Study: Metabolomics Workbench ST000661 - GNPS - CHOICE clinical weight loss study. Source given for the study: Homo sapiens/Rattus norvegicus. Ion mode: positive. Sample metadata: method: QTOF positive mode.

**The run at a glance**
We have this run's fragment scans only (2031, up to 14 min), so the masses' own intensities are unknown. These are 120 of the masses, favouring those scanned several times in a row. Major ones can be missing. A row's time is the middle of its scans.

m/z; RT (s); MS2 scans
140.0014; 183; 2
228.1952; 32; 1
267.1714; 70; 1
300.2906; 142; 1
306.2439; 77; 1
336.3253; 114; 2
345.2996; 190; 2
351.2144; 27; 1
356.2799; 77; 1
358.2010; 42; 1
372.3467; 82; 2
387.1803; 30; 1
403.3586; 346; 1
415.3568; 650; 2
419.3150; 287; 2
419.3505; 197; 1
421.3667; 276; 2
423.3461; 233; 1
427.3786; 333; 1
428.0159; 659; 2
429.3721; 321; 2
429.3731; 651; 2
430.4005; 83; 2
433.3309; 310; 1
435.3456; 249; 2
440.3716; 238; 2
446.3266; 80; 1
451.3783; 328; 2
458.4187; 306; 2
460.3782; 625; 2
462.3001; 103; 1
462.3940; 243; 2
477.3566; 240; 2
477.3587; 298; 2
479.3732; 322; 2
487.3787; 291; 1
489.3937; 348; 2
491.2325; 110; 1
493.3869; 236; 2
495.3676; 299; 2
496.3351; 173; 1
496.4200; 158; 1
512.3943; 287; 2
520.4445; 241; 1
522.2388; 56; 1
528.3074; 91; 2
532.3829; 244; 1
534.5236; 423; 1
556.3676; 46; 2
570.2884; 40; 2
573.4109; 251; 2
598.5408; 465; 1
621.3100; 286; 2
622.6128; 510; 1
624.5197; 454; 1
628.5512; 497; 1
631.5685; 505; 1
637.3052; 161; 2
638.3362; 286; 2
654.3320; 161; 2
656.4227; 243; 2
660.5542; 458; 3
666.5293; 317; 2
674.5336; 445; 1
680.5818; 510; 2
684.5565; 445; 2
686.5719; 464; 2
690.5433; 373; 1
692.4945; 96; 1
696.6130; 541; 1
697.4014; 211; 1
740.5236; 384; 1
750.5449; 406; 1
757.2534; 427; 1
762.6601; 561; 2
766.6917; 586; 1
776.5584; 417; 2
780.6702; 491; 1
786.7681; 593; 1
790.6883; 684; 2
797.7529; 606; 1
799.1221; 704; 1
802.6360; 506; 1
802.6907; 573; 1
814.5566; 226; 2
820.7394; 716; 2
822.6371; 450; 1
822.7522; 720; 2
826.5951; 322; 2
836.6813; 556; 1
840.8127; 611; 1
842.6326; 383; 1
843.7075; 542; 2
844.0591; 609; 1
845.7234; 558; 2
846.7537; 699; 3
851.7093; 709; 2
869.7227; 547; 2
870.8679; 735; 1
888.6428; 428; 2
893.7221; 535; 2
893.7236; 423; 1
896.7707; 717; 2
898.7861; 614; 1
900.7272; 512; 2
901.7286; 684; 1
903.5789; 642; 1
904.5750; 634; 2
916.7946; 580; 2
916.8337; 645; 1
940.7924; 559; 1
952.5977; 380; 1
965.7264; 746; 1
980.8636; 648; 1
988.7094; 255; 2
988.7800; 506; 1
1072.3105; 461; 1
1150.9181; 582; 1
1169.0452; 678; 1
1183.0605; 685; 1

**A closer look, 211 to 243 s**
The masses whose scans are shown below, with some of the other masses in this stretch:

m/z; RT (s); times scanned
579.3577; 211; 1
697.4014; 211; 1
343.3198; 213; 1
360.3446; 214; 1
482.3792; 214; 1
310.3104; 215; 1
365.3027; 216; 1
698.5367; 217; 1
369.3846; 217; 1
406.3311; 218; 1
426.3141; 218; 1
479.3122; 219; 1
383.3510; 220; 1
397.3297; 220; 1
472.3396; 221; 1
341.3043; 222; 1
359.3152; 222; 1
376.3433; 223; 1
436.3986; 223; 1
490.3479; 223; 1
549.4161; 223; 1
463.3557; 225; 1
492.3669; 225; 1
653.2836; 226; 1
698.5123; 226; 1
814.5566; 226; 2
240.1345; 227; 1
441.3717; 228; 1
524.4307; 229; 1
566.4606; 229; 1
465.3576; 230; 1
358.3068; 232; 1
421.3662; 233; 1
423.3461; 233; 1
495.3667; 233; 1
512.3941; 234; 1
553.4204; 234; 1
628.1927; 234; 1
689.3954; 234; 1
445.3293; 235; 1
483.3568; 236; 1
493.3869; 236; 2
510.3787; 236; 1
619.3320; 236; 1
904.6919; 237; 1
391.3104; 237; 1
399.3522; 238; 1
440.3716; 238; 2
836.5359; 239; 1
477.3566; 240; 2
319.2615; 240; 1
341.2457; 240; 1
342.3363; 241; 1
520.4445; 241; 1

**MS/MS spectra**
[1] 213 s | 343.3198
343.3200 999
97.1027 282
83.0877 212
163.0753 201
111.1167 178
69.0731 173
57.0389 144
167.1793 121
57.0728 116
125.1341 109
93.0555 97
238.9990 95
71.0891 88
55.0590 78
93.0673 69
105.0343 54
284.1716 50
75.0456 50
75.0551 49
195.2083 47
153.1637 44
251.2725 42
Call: Best ion formula, uncertain: C21H43O3+. A better scan would help confirm this.

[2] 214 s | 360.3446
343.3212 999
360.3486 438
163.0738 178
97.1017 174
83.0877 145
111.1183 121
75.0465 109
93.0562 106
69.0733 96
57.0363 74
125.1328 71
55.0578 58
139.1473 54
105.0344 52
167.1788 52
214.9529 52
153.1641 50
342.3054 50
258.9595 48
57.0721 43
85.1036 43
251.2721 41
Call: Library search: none. No formula scored well. Small ions: 153.1641 C11H21+, 125.1328 C9H17+, 97.1017 C7H13+.

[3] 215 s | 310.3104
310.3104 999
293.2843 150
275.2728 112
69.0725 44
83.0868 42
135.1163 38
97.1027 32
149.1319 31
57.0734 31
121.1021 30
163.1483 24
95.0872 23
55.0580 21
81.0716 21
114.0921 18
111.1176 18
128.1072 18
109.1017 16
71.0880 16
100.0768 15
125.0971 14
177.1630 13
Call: Likely the lipid FA 20:1 amide (C20H39NO, [M+H]+). (p = 0.76).
Peaks: 109.1017 C8H13+; 111.1176 C8H15+ loss of C12H25NO; 114.0921 C6H12NO+ loss of C14H28; 121.1021 C9H13+; 125.0971 C8H13O+ loss of C12H27N; 128.1072 C7H14NO+ loss of C13H26; 135.1163 C10H15+; 149.1319 C11H17+; 163.1483 C12H19+; 275.2728 C20H35+ loss of H2O + NH3; 293.2843 C20H37O+ loss of NH3; 310.3104 precursor

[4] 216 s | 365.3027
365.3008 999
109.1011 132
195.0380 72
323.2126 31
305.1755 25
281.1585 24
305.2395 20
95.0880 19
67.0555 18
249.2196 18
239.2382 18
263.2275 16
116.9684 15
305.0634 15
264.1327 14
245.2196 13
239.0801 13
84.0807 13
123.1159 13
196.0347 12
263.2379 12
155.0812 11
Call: Composition C21H42NaO3+; not identified further. This ion alone may not settle the call.

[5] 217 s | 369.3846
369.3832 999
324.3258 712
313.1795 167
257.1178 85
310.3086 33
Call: Likely formula C23H48N2O ([M+H]+, ion C23H49N2O+). (p = 0.92).
Ranked candidates for C23H48N2O [M+H]+: Stearamidopropyl dimethylamine, CCCCCCCCCCCCCCCCCC(=O)NCCCN(C)C: 0.48; N-[3-(dimethylamino)propyl]-16-methylheptadecanamide, CC(C)CCCCCCCCCCCCCCC(=O)NCCCN(C)C: 0.10; something else: 0.42
Peaks: 324.3258 C21H42NO+ loss of C2H7N; 369.3832 precursor

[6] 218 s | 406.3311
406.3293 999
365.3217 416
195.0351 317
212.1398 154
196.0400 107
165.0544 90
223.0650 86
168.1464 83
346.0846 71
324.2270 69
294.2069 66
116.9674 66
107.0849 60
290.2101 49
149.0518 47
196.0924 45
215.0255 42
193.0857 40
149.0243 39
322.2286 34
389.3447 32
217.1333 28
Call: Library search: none. No formula scored well. Small ions: 107.0849 C8H11+.

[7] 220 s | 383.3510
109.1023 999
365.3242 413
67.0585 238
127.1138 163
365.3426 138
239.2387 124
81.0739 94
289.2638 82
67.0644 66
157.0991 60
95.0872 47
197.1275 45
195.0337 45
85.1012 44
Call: Best ion formula, uncertain: C24H47O3+. A better scan would help confirm this. (p = 0.79).
Peaks: 85.1012 C6H13+; 109.1023 C8H13+; 365.3426 C24H45O2+ loss of H2O

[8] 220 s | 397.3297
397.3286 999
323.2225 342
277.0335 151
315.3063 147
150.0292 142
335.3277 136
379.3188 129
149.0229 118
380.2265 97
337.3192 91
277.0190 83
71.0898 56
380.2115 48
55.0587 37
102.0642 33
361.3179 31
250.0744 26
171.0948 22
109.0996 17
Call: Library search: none. No formula scored well. Losses from the precursor: H2O to 379.3188. Small ions: 150.0292 C6H4N3O2+.

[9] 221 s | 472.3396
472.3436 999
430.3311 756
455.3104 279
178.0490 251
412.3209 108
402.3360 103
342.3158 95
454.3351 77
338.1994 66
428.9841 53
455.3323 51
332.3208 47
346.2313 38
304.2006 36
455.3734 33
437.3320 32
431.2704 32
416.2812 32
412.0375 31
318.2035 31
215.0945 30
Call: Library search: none. No formula scored well. Losses from the precursor: C2H2O to 430.3311, C2H4O2 to 412.3209.

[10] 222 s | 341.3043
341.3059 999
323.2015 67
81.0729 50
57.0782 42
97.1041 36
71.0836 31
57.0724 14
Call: Best ion formula, uncertain: C21H41O3+.

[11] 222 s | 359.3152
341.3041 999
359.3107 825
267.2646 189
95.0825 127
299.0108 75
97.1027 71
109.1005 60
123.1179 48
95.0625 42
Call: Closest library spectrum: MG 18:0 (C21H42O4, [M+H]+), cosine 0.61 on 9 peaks; too weak to name it. Candidate ion formulas, none certain: C21H43O4+ 0.91. The first would be C21H42O4 as [M+H]+. Assuming C21H43O4+: assigned product ions: 341.3041 C21H41O3+, 123.1179 C9H15+, 109.1005 C8H13+. Losses from the precursor: H2O to 341.3041.

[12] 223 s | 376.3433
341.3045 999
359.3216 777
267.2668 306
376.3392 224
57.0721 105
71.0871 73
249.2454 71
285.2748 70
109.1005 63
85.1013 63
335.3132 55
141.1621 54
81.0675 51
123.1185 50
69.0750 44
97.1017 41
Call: Best ion formula, uncertain: C21H46NO4+. This ion alone may not settle the call.

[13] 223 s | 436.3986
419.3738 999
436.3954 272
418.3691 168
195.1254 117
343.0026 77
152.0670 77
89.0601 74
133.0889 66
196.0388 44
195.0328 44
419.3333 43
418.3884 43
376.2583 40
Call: Likely formula C24H50O5 ([M+NH4]+, ion C24H54NO5+). (p = 0.94). Class: Organooxygen compounds.
Ranked candidates for C24H50O5 [M+NH4]+: 2-[2-[2-(2-hexadecoxyethoxy)ethoxy]ethoxy]ethanol, CCCCCCCCCCCCCCCCOCCOCCOCCOCCO: 0.46; something else: 0.54
Peaks: 418.3884 C24H52NO4+ loss of H2O; 419.3738 C24H51O5+ loss of NH3; 436.3954 precursor

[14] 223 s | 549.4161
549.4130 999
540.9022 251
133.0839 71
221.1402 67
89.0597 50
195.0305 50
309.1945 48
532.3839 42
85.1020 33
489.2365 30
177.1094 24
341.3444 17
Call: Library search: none. No formula scored well. Small ions: 89.0597 C4H9O2+, 85.1020 C6H13+. Commonly read as 89.0597 (polyethylene glycol unit), though other structures fit.

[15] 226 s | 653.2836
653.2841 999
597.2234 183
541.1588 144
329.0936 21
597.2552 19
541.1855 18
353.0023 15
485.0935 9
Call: Best formula C36H39F3N2O6 as [M+H]+; not identified further.
Peaks: 485.0935 C24H16F3N2O6+ loss of C12H24; 541.1588 C28H24F3N2O6+ loss of C8H16; 541.1855 C30H28F3O6+ loss of C6H12N2; 597.2234 C32H32F3N2O6+ loss of C4H8; 653.2841 precursor

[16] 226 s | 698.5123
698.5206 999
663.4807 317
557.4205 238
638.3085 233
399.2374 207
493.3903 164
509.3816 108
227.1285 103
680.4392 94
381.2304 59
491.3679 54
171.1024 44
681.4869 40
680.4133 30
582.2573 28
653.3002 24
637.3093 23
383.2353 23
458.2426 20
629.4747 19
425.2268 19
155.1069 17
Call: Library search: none. No formula scored well. Losses from the precursor: NH3 to 681.4869. Small ions: 171.1024 C9H15O3+, 155.1069 C9H15O2+.

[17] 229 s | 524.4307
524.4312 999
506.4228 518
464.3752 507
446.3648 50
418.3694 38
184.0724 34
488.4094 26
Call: Best ion formula, uncertain: C31H58NO5+. (p = 0.73).
Peaks: 418.3694 C27H48NO2+ loss of C4H10O3; 446.3648 C28H48NO3+; 464.3752 C28H50NO4+ loss of C3H8O; 488.4094 C31H54NO3+ loss of 2 H2O; 506.4228 C31H56NO4+ loss of H2O; 524.4312 precursor

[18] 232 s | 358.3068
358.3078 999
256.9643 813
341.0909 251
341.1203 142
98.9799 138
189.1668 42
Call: Best ion formula, uncertain: C22H41NNaO+. This ion alone may not settle the call. Much of the strong signal is not assigned to this ion.

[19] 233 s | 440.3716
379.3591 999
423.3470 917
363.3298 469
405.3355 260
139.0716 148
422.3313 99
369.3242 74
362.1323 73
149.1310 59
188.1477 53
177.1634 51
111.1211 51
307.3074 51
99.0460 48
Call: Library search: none. No formula scored well. Losses from the precursor: NH3 to 423.3470, H2O + NH3 to 405.3355.

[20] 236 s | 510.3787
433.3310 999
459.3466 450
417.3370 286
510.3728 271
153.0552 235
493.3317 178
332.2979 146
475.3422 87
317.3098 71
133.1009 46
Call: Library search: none. Candidate ion formulas, none certain: C29H52NO6+ 0.86. Assuming C29H52NO6+: assigned product ions: 475.3422 C29H47O5+, 433.3310 C27H45O4+, 417.3370 C27H45O3+, 153.0552 C8H9O3+, 133.1009 C10H13+.

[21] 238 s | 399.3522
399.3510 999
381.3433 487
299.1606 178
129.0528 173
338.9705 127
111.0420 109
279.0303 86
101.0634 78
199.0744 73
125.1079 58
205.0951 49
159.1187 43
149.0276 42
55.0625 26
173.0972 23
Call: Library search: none. No formula scored well. Losses from the precursor: H2O to 381.3433. Small ions: 125.1079 C7H13N2+.

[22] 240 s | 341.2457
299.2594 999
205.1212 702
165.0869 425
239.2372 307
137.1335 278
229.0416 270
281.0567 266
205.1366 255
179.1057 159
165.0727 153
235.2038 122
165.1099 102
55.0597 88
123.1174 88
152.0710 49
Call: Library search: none. No formula scored well. Small ions: 137.1335 C10H17+, 123.1174 C9H15+.

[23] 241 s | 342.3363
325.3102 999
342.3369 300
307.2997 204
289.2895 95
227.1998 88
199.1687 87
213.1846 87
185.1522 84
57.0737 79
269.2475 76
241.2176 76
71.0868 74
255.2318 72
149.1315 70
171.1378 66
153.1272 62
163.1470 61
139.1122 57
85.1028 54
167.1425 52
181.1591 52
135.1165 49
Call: Composition C21H44NO2+; not identified further. (p = 0.99).
Ranked candidates for C21H40O2 [M+NH4]+: 10-[(1R,2S)-2-octylcyclopropyl]decanoic acid, CCCCCCCCC1CC1CCCCCCCCCC(=O)O: 0.10; something else: 0.90
Peaks: 135.1165 C10H15+; 139.1122 C9H15O+; 153.1272 C10H17O+; 167.1425 C11H19O+; 171.1378 C10H19O2+ loss of C11H25N; 181.1591 C12H21O+; 199.1687 C12H23O2+ loss of C9H21N; 213.1846 C13H25O2+ loss of C8H19N; 227.1998 C14H27O2+ loss of C7H17N; 241.2176 C15H29O2+ loss of C6H15N; 255.2318 C16H31O2+ loss of C5H13N; 269.2475 C17H33O2+ loss of C4H11N; 289.2895 C21H37+ loss of 2 H2O + NH3; 307.2997 C21H39O+ loss of H2O + NH3; 325.3102 C21H41O2+ loss of NH3; 342.3369 precursor

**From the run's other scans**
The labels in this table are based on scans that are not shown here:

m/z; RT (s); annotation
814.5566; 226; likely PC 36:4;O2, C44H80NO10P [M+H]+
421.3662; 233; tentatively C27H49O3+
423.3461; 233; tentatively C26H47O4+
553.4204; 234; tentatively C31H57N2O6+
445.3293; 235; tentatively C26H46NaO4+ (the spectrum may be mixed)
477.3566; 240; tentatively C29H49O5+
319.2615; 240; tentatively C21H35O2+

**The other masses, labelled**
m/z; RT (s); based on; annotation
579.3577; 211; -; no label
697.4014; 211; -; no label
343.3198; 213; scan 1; tentatively C21H43O3+
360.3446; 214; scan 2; no label
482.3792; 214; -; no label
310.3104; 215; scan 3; likely FA 20:1 amide, C20H39NO [M+H]+
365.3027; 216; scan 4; probably C21H42NaO3+
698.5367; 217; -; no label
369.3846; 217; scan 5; probably C23H48N2O [M+H]+
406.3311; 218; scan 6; no label
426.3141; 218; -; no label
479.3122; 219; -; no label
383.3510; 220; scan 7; tentatively C24H47O3+
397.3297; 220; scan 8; no label
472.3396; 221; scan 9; no label
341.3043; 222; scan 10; tentatively C21H41O3+
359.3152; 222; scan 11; no label
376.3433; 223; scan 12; tentatively C21H46NO4+
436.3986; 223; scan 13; probably C24H50O5 [M+NH4]+
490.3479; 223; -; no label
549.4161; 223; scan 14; no label
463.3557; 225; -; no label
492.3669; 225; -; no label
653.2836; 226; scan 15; probably C36H39F3N2O6 [M+H]+
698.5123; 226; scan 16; no label
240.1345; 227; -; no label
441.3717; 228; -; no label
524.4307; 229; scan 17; tentatively C31H58NO5+
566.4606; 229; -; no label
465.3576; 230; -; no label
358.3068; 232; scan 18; tentatively C22H41NNaO+ (the spectrum may be mixed)
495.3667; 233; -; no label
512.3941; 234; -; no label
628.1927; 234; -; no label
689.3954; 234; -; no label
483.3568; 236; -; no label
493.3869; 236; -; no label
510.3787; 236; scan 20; no label
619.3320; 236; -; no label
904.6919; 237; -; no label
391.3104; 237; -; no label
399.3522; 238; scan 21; no label
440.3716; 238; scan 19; no label
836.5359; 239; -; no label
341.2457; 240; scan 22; no label
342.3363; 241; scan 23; C21H44NO2+
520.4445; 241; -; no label